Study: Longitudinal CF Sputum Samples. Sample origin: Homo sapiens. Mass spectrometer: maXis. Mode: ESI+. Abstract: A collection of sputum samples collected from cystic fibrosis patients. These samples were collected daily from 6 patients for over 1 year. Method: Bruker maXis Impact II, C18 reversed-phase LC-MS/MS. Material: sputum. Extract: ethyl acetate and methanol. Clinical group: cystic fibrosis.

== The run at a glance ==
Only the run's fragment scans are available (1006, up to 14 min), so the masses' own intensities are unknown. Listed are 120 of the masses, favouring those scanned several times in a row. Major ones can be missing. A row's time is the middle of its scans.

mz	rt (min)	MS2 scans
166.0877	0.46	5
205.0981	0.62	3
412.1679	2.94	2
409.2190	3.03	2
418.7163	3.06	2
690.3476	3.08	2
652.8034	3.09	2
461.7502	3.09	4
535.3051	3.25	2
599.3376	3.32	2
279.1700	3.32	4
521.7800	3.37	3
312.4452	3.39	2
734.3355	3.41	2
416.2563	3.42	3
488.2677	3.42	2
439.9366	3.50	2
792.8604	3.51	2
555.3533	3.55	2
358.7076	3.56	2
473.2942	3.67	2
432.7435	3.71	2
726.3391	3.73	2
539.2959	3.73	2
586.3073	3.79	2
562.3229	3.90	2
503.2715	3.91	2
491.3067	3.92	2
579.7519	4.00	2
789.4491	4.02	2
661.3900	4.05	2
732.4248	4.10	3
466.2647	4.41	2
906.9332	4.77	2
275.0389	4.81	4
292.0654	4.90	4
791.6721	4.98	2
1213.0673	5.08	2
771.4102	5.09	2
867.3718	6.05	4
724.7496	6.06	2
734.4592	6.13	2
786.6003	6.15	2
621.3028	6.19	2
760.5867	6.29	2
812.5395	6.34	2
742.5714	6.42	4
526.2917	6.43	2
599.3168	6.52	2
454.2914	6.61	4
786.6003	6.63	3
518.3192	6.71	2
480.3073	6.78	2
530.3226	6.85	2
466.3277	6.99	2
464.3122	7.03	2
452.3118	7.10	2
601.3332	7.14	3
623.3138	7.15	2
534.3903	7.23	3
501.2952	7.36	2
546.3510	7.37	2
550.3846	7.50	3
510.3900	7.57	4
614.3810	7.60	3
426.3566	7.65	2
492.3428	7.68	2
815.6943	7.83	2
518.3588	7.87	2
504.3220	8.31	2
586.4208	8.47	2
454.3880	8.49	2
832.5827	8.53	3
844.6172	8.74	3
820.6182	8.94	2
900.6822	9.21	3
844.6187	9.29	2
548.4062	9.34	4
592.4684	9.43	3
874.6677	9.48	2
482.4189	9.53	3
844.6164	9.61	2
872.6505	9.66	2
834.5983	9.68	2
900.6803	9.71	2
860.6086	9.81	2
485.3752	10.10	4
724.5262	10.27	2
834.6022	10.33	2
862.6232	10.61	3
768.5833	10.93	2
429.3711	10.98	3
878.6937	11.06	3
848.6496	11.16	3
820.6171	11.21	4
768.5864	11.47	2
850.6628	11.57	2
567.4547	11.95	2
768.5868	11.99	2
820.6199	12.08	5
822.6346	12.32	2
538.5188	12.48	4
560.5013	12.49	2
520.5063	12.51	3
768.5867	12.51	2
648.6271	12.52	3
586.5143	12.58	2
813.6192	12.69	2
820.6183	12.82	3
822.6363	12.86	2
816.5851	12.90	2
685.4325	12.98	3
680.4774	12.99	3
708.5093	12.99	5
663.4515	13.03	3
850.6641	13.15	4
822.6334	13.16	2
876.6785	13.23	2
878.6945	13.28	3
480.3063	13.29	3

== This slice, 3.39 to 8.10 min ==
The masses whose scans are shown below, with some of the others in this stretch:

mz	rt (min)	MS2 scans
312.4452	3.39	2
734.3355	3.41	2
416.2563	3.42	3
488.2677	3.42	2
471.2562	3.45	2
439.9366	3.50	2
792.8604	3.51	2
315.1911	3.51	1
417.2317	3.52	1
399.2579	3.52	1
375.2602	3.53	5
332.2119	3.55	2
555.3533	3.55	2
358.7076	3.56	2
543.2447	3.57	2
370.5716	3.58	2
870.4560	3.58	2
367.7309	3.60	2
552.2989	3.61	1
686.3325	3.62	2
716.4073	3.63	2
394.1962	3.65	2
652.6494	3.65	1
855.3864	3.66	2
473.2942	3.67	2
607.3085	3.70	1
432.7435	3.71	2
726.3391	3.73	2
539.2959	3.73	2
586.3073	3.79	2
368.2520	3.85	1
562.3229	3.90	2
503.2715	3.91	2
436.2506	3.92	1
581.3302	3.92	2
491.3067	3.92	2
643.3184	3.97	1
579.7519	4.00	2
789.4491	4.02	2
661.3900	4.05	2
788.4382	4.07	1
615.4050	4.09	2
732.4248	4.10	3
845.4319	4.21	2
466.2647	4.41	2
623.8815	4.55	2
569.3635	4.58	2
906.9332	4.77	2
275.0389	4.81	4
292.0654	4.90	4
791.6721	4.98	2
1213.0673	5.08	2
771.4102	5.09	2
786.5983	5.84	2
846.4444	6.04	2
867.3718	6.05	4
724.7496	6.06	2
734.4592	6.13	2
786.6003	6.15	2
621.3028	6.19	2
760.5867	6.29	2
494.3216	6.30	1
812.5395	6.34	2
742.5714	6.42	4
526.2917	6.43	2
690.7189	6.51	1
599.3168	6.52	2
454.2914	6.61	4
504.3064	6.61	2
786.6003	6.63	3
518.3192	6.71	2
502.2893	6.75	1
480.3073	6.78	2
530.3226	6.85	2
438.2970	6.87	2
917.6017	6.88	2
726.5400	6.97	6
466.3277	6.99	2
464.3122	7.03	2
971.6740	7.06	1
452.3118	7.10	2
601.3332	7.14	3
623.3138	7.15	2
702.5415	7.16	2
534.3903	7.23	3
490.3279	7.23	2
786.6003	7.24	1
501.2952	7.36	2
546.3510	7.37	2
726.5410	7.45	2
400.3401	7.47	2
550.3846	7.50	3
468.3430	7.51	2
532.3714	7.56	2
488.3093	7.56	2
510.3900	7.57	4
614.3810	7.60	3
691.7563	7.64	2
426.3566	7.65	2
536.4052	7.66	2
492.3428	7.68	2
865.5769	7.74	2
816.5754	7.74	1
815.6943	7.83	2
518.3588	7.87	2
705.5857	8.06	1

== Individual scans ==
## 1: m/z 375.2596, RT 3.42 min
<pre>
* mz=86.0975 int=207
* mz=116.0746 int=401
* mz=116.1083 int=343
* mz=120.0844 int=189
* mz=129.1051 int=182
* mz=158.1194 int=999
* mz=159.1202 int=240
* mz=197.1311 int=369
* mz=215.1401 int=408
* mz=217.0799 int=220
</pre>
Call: Low-mass fragments fit 116.1083 C6H14NO+, 86.0975 C5H12N+. Commonly read as 86.0975 (leucine or isoleucine immonium), though other structures fit.

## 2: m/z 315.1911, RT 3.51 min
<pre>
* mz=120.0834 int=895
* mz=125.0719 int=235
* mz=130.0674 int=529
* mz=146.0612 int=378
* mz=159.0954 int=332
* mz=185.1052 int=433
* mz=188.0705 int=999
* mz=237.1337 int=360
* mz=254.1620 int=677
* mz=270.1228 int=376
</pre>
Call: Low-mass fragments fit 125.0719 C6H9N2O+.

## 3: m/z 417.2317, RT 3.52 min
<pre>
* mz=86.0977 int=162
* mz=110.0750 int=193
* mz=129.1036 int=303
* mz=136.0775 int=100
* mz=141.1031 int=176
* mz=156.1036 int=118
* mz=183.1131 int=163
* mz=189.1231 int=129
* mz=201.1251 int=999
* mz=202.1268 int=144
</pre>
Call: Low-mass fragments fit 141.1031 C7H13N2O+, 129.1036 C6H13N2O+, 86.0977 C5H12N+. Commonly read as 86.0977 (leucine or isoleucine immonium), though other structures fit.

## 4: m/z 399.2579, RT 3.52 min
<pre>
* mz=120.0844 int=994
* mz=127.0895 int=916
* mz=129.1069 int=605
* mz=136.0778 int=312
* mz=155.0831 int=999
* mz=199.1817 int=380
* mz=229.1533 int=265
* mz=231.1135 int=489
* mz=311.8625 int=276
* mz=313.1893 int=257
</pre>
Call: Tentative composition C19H35N4O5+. This spectrum alone may not be enough to confirm it. Some main peaks are unassigned, so the spectrum may be mixed.

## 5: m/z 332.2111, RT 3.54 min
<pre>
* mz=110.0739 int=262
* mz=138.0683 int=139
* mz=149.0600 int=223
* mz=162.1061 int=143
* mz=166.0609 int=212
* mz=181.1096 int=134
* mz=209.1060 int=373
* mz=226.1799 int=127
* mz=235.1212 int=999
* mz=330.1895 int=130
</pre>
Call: Unassigned.

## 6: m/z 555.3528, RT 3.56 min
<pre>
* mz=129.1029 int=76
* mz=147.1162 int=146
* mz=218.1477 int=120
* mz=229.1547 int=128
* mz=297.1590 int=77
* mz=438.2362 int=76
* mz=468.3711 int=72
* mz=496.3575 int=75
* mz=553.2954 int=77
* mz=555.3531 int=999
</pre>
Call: Unassigned.

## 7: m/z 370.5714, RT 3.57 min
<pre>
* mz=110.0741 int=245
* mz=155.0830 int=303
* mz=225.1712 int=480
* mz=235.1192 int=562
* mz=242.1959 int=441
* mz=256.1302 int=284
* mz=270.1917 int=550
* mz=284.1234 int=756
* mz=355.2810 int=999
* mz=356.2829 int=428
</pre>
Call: Unknown.

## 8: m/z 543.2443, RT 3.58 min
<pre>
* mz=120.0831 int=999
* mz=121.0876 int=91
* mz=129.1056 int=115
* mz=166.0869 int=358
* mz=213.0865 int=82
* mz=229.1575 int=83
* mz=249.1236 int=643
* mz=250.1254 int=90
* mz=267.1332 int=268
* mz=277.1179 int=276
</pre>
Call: Likely formula C27H34N4O8 ([M+H]+, ion C27H35N4O8+). Confidence 0.94.
Peak assignments:
- 166.0869 = C9H12NO2+
- 213.0865 = C9H13N2O4+
- 249.1236 = C13H17N2O3+
- 267.1332 = C13H19N2O4+
- 277.1179 = C14H17N2O4+
Structure candidates for C27H34N4O8 [M+H]+, most likely first:
- CC(O)C(NC(=O)C(CCC(=O)O)NC(=O)C(N)Cc1ccccc1)C(=O)NC(Cc1ccccc1)C(=O)O (in silico) (0.16)
- something else (0.84)

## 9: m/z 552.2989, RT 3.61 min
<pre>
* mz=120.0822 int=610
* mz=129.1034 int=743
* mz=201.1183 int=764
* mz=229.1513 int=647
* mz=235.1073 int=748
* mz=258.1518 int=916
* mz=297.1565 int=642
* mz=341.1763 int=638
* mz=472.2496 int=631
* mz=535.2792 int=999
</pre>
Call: Tentative composition C26H42N5O8+. A better scan would help confirm this. Confidence 0.56.
Peak assignments:
- 129.1034 = C6H13N2O+
- 235.1073 = C12H15N2O3+
- 341.1763 = C21H25O4+
- 472.2496 = C21H36N4O8+•
- 535.2792 = C26H39N4O8+

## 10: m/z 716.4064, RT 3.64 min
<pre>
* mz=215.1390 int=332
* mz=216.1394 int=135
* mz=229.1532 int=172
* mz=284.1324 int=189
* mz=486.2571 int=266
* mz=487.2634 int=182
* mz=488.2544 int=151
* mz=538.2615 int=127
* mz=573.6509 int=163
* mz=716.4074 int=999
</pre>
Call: Likely formula C32H55N9O8 ([M+Na]+, ion C32H55N9NaO8+). Another ion of the same compound would help confirm this. Confidence 0.73.
Peak assignments:
- 215.1390 = C10H19N2O3+
- 716.4074 = C32H55N9NaO8+ precursor

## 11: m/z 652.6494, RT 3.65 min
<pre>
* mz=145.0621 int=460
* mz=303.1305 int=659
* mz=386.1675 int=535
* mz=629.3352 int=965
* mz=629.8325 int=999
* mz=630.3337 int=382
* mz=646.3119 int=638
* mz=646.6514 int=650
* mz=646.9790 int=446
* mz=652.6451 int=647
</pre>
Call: No annotation.

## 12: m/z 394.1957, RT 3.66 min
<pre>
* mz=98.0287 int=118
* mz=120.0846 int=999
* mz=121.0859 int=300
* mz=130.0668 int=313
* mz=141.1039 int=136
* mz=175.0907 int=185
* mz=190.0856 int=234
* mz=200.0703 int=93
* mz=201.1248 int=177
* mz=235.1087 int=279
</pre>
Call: Likely formula C19H27N3O6 ([M+H]+, ion C19H28N3O6+). Some main peaks are unassigned, so the spectrum may be mixed.

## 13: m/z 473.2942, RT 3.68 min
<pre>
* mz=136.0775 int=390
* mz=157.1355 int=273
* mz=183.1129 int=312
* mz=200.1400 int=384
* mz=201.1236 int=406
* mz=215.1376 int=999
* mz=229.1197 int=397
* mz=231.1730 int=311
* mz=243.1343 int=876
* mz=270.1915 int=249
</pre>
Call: Tentative composition C22H41N4O7+. A better scan would help confirm this. Confidence 0.77.
Peak assignments:
- 183.1129 = C9H15N2O2+
- 200.1400 = C9H18N3O2+
- 201.1236 = C9H17N2O3+
- 215.1376 = C10H19N2O3+
- 229.1197 = C10H17N2O4+
- 243.1343 = C11H19N2O4+

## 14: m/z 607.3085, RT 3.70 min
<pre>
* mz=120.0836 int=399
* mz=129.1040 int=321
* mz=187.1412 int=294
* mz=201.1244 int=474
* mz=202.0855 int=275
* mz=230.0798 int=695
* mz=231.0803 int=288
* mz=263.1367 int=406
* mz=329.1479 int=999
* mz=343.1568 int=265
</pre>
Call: Likely formula C28H42N6O9 ([M+H]+, ion C28H43N6O9+). A better scan would help confirm this. Confidence 0.73.
Peak assignments:
- 201.1244 = C9H17N2O3+
- 202.0855 = C12H12NO2+

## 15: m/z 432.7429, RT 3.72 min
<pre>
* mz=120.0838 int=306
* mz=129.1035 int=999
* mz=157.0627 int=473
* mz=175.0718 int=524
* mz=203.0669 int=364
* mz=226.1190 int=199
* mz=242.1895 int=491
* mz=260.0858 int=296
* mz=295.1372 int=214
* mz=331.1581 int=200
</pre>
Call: Low-mass fragments fit 129.1035 C6H13N2O+.

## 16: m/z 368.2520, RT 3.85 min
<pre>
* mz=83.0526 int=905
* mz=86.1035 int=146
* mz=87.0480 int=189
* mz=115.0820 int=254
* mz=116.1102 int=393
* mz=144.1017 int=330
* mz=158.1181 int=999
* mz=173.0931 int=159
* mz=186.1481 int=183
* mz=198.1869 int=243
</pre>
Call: Unknown.

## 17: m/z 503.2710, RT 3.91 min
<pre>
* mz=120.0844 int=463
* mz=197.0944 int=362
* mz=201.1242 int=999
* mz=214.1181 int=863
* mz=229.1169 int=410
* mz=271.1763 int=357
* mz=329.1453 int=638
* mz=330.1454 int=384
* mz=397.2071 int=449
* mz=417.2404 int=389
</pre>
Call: No confident match or formula.

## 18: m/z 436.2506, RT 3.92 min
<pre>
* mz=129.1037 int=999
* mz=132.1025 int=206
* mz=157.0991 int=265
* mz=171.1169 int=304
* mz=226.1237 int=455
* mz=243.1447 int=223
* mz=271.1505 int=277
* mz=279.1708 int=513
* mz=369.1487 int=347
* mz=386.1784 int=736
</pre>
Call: Low-mass fragments fit 171.1169 C13H15+.

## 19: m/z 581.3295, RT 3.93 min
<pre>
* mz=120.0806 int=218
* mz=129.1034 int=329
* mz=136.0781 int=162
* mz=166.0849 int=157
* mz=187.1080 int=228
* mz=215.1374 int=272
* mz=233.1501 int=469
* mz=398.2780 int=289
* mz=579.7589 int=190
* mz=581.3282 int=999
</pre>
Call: Low-mass fragments fit 129.1034 C6H13N2O+, 120.0806 C8H10N+. Commonly read as 120.0806 (phenylalanine immonium), though other structures fit.

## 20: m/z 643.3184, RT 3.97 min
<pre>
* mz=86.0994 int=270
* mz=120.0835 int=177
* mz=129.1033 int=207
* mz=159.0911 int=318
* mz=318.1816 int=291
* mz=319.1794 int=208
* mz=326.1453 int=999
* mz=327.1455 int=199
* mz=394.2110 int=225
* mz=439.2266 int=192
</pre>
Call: Low-mass fragments fit 129.1033 C6H13N2O+.

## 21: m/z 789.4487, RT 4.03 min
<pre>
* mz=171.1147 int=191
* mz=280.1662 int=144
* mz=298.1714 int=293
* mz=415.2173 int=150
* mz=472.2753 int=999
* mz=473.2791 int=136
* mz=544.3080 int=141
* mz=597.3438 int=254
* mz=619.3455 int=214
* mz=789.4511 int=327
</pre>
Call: Likely formula C38H60N8O10 ([M+H]+, ion C38H61N8O10+). A better scan would help confirm this. Confidence 0.87.
Peak assignments:
- 280.1662 = C14H22N3O3+
- 298.1714 = C9H24N5O6+
- 789.4511 = C38H61N8O10+ precursor

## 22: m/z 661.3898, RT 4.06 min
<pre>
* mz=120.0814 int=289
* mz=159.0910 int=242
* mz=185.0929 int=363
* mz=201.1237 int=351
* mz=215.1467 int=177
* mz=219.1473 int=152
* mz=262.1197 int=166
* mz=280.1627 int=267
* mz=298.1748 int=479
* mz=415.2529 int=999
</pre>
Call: Likely formula C33H52N6O8 ([M+H]+, ion C33H53N6O8+). A better scan would help confirm this. Confidence 0.73.
Peak assignments:
- 120.0814 = C8H10N+
- 159.0910 = C10H11N2+
- 185.0929 = C8H13N2O3+
- 201.1237 = C9H17N2O3+
- 262.1197 = C13H16N3O3+
- 280.1627 = C9H22N5O5+

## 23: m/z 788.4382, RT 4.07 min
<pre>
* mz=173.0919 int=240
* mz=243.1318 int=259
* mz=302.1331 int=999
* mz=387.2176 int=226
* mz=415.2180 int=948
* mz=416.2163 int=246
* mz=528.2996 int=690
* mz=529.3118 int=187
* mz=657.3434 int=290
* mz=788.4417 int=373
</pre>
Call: Likely formula C35H61N7O13 ([M+H]+, ion C35H62N7O13+). Confidence 0.89.
Peak assignments:
- 173.0919 = C7H13N2O3+
- 243.1318 = C6H19N4O6+
- 788.4417 = C35H62N7O13+ precursor

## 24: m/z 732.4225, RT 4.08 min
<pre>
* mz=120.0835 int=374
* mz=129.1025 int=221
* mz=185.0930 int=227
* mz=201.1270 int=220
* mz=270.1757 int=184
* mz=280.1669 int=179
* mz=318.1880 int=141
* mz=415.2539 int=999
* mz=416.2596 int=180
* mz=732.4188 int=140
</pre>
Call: Likely formula C36H57N7O9 ([M+H]+, ion C36H58N7O9+). A better scan would help confirm this. Confidence 0.78.
Peak assignments:
- 129.1025 = C6H13N2O+
- 185.0930 = C8H13N2O3+
- 201.1270 = C14H17O+
- 270.1757 = C8H24N5O5+
- 280.1669 = C14H22N3O3+
- 318.1880 = C11H24N7O4+

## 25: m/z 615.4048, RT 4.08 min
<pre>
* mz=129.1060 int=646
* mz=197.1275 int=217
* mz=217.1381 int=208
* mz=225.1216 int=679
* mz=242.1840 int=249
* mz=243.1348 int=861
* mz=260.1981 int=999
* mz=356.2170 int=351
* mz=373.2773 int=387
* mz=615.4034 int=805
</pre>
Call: Tentative composition C29H55N6O8+. Confidence 0.55.
Peak assignments:
- 260.1981 = C12H26N3O3+
- 615.4034 = C29H55N6O8+ precursor
Structure candidates for C29H54N6O8 [M+H]+, most likely first:
- CCC(C)C(N)C(=O)NC(CCC(=O)O)C(=O)NC(C(=O)NC(CCCCN)C(=O)NC(C(=O)O)C(C)CC)C(C)CC (in silico) (0.11)
- something else (0.89)

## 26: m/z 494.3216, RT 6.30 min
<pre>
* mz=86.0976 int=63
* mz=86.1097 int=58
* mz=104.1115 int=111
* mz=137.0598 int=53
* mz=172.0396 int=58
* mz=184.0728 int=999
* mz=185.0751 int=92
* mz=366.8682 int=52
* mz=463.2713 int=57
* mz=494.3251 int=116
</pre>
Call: Likely formula C24H48NO7P ([M+H]+, ion C24H49NO7P+). Confidence 0.81.
Peak assignments:
- 86.0976 = C5H12N+
- 137.0598 = C8H9O2+
- 172.0396 = C10H6NO2+
- 494.3251 = C24H49NO7P+ precursor

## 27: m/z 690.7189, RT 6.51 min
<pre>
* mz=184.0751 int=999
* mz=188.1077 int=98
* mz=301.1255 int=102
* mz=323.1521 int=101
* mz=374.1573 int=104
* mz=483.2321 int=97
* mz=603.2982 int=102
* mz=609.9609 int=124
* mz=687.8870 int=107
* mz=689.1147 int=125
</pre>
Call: Unassigned.

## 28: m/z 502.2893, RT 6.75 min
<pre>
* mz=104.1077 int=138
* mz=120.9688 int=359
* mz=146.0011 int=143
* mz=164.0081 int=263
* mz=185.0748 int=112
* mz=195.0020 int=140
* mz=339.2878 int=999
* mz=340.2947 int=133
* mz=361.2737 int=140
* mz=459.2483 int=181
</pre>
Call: The ion is C23H46NNaO7P+. Confidence 0.96.
Peak assignments:
- 104.1077 = C5H14NO+
- 120.9688 = C2H2O4P+
- 146.0011 = C4H5NO3P+
- 164.0081 = C2H8NNaO4P+
- 195.0020 = C3H9NaO6P+
- 459.2483 = C21H41NaO7P+

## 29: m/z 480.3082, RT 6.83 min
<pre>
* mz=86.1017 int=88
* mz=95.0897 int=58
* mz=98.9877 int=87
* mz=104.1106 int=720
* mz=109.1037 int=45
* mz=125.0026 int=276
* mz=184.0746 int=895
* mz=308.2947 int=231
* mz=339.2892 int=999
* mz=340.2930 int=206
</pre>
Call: The ion is C23H47NO7P+. Confidence 1.00.
Peak assignments:
- 308.2947 = C20H38NO+
- 339.2892 = C21H39O3+

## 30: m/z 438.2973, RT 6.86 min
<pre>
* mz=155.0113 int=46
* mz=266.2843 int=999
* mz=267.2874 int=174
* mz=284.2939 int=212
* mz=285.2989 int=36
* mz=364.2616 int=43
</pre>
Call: [M+H]+ of LPE O-16:1, C21H44NO6P; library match, given at the level the spectrum supports.
Peak assignments:
- 155.0113 = C3H8O5P+
- 266.2843 = C18H36N+
- 284.2939 = C18H38NO+
- 364.2616 = C18H39NO4P+

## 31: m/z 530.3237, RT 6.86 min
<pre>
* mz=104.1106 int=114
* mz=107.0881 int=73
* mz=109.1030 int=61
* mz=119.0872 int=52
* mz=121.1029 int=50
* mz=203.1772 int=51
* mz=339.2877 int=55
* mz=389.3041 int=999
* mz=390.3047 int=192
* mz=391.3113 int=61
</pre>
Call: lysophosphatidylethanolamine; LPE 22:4; C27H48NO7P; [M+H]+.
Peak assignments:
- 339.2877 = C21H39O3+
- 389.3041 = C25H41O3+

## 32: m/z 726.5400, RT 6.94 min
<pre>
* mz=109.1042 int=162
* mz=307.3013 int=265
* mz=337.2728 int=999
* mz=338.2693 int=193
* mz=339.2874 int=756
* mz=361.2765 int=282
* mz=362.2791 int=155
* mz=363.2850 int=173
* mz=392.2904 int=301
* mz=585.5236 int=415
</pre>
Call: The ion is C41H77NO7P+. Confidence 0.98.
Peak assignments:
- 307.3013 = C21H39O+
- 337.2728 = C21H37O3+
- 338.2693 = C20H36NO3+
- 339.2874 = C21H39O3+
- 362.2791 = C23H38O3+•
- 392.2904 = C20H43NO4P+
- 585.5236 = C39H69O3+

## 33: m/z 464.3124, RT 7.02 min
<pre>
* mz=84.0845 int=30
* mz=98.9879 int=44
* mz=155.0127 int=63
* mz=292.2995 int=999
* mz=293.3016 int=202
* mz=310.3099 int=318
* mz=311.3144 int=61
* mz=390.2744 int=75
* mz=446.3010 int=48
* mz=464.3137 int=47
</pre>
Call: [M+H]+ of LPE O-18:2, C23H46NO6P; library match, given at the level the spectrum supports.
Peak assignments:
- 292.2995 = C20H38N+
- 310.3099 = C20H40NO+
- 390.2744 = C20H41NO4P+
- 446.3010 = C23H45NO5P+
- 464.3137 = C23H47NO6P+ precursor

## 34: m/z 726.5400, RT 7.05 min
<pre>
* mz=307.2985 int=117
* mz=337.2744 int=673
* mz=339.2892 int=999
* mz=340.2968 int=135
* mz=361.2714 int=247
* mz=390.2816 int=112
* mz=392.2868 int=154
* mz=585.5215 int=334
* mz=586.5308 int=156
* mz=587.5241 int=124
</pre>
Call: The ion is C41H77NO7P+. Confidence 0.98. Class: Glycerophospholipids.
Peak assignments:
- 307.2985 = C21H39O+
- 337.2744 = C21H37O3+
- 339.2892 = C21H39O3+
- 361.2714 = C23H37O3+
- 390.2816 = C27H36NO+
- 585.5215 = C39H69O3+
- 586.5308 = C35H73NO3P+

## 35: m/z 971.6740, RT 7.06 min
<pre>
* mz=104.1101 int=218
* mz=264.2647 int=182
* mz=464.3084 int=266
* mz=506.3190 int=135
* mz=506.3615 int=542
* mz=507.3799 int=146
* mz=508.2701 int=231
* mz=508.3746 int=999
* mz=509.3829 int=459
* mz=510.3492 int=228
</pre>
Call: Unassigned.

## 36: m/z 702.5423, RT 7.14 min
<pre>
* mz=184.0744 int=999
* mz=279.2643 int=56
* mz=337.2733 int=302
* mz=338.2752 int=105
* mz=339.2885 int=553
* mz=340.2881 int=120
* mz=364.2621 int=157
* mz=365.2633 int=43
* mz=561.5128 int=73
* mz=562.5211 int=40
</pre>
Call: The ion is C39H77NO7P+. Confidence 0.96.
Peak assignments:
- 337.2733 = C21H37O3+
- 339.2885 = C21H39O3+
- 562.5211 = C36H68NO3+

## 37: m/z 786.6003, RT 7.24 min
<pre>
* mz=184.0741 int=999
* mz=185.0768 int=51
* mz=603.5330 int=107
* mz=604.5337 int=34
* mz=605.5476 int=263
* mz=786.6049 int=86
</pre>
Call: Lipid: PC 36:2 (C44H84NO8P, [M+H]+).
Peak assignments:
- 603.5330 = C39H71O4+
- 605.5476 = C39H73O4+
- 786.6049 = C44H85NO8P+ precursor

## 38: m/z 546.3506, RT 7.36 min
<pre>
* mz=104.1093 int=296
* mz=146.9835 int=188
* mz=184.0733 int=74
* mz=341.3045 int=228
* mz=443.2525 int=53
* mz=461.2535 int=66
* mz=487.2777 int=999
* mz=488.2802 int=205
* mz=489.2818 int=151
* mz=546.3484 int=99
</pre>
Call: Tentative: LPC 18:0 (C26H54NO7P, [M+Na]+).
Peak assignments:
- 146.9835 = C4H4O4P+
- 341.3045 = C21H41O3+
- 443.2525 = C21H41NaO6P+
- 487.2777 = C23H45NaO7P+
- 546.3484 = C26H54NNaO7P+ precursor

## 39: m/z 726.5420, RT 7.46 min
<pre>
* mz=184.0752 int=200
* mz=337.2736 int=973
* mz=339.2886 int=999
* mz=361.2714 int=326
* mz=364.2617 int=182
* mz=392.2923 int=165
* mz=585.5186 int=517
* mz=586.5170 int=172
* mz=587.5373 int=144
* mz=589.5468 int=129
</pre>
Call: The ion is C41H77NO7P+. Confidence 0.99. Class: Glycerophospholipids.
Peak assignments:
- 337.2736 = C21H37O3+
- 339.2886 = C21H39O3+
- 361.2714 = C23H37O3+
- 587.5373 = C39H71O3+

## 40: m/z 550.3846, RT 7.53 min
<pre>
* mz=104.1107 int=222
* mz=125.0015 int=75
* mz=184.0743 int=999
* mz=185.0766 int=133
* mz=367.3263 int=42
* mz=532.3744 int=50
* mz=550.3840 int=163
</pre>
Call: Lipid LPC 20:1 (C28H56NO7P, [M+H]+); chains and positions are not fixed. Confidence 1.00.
Peak assignments:
- 532.3744 = C28H55NO6P+
- 550.3840 = C28H57NO7P+ precursor

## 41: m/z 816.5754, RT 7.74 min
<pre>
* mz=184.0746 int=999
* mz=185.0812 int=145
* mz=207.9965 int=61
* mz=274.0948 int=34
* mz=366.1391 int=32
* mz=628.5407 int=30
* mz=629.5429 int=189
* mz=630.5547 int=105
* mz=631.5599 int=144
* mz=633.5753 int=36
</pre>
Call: Probably PC 36:3;O2, C44H82NO10P, as [M+H]+. Confidence 0.74.
Peak assignments:
- 185.0812 = C9H13O4+
- 630.5547 = C37H77NO4P+

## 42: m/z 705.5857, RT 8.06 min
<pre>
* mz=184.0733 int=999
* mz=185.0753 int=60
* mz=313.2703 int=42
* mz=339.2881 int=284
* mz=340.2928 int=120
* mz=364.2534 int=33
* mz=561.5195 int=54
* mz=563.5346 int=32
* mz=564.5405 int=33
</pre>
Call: Fragments are those of a sphingomyelin. Mass fits SM 34:0;O2, C39H81N2O6P, as [M+H]+.
Peak assignments:
- 339.2881 = C21H39O3+

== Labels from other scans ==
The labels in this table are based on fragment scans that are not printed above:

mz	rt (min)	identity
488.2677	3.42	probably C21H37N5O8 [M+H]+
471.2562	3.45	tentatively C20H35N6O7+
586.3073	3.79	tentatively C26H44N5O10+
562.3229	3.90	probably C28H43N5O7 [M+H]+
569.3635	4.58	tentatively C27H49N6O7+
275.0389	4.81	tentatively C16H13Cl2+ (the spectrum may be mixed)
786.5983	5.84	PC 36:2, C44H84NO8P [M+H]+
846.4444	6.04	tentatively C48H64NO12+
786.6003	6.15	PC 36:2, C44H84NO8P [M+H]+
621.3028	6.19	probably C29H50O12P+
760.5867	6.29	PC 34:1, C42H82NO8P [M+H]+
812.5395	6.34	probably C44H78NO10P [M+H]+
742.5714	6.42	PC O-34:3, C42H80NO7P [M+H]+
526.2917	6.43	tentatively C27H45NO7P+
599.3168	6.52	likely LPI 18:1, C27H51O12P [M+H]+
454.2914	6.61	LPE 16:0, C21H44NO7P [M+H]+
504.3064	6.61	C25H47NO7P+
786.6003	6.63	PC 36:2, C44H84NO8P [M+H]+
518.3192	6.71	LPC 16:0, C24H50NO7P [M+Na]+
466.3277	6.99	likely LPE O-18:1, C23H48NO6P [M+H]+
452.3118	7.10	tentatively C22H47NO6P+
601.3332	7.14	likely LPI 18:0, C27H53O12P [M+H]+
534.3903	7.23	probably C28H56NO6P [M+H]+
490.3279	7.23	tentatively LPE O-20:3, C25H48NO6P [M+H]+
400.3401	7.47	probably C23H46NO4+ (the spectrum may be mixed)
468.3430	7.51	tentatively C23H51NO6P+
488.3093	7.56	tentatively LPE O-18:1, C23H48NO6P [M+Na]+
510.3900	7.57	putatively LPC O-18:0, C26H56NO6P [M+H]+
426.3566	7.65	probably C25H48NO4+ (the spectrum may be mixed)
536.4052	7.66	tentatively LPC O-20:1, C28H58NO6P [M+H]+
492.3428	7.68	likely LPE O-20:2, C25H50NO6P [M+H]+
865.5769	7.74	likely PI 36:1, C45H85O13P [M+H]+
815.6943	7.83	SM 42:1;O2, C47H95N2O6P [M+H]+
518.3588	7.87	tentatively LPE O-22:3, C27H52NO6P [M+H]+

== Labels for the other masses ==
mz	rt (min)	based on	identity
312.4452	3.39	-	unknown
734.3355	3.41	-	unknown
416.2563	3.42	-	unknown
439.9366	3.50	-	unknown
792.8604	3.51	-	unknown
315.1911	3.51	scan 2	unknown
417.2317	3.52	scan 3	unknown
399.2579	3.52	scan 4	tentatively C19H35N4O5+ (the spectrum may be mixed)
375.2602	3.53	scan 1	unknown
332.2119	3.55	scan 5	unknown
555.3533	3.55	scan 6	unknown
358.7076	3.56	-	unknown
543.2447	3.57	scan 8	probably C27H34N4O8 [M+H]+
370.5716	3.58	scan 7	unknown
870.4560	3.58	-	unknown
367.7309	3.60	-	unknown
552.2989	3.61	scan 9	tentatively C26H42N5O8+
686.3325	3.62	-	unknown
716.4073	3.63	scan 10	probably C32H55N9O8 [M+Na]+
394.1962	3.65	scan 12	probably C19H27N3O6 [M+H]+ (the spectrum may be mixed)
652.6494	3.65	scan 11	unknown
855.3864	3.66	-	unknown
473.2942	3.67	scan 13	tentatively C22H41N4O7+
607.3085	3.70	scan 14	probably C28H42N6O9 [M+H]+
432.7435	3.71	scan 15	unknown
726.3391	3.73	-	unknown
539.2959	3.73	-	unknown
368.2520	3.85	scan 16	unknown
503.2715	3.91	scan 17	unknown
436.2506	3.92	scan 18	unknown
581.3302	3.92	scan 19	unknown
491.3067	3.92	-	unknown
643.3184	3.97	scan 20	unknown
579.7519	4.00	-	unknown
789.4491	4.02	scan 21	probably C38H60N8O10 [M+H]+
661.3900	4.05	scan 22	probably C33H52N6O8 [M+H]+
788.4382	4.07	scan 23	probably C35H61N7O13 [M+H]+
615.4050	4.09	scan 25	tentatively C29H55N6O8+
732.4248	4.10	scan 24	probably C36H57N7O9 [M+H]+
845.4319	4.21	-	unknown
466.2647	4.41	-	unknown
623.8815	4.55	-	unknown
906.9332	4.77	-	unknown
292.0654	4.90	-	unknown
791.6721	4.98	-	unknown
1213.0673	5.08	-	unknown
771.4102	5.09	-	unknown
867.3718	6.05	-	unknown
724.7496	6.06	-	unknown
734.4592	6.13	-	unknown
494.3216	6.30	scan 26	probably C24H48NO7P [M+H]+
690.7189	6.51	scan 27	unknown
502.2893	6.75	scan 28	C23H46NNaO7P+
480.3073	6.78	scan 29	C23H47NO7P+
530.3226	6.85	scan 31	LPE 22:4, C27H48NO7P [M+H]+
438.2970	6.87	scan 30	putatively LPE O-16:1, C21H44NO6P [M+H]+
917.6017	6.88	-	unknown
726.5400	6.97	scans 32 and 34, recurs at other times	C41H77NO7P+ (perhaps background, or a peak's tail)
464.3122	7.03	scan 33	putatively LPE O-18:2, C23H46NO6P [M+H]+
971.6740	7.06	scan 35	unknown
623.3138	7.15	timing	probably [M+Na]+ of the molecule that gives 601.3332 (likely LPI 18:0)
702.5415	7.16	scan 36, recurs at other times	C39H77NO7P+ (perhaps background, or a peak's tail)
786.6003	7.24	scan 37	PC 36:2, C44H84NO8P [M+H]+
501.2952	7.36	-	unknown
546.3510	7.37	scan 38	tentatively LPC 18:0 or an isomer, C26H54NO7P [M+Na]+
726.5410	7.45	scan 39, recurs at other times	C41H77NO7P+ (perhaps background, or a peak's tail)
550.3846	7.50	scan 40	LPC 20:1, C28H56NO7P [M+H]+
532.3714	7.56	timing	probably [M+Na]+ of the molecule that gives 510.3900 (putatively LPC O-18:0)
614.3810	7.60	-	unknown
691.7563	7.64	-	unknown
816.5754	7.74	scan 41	likely PC 36:3;O2, C44H82NO10P [M+H]+
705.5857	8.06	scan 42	SM 34:0;O2, C39H81N2O6P [M+H]+

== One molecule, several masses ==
- At 7.14 min, 2 masses probably come from one molecule, likely LPI 18:0 (C27H53O12P): 601.3332 [M+H]+ and 623.3138 [M+Na]+.
- At 7.57 min, 2 masses probably come from one molecule, putatively LPC O-18:0 (C26H56NO6P): 510.3900 [M+H]+ and 532.3714 [M+Na]+.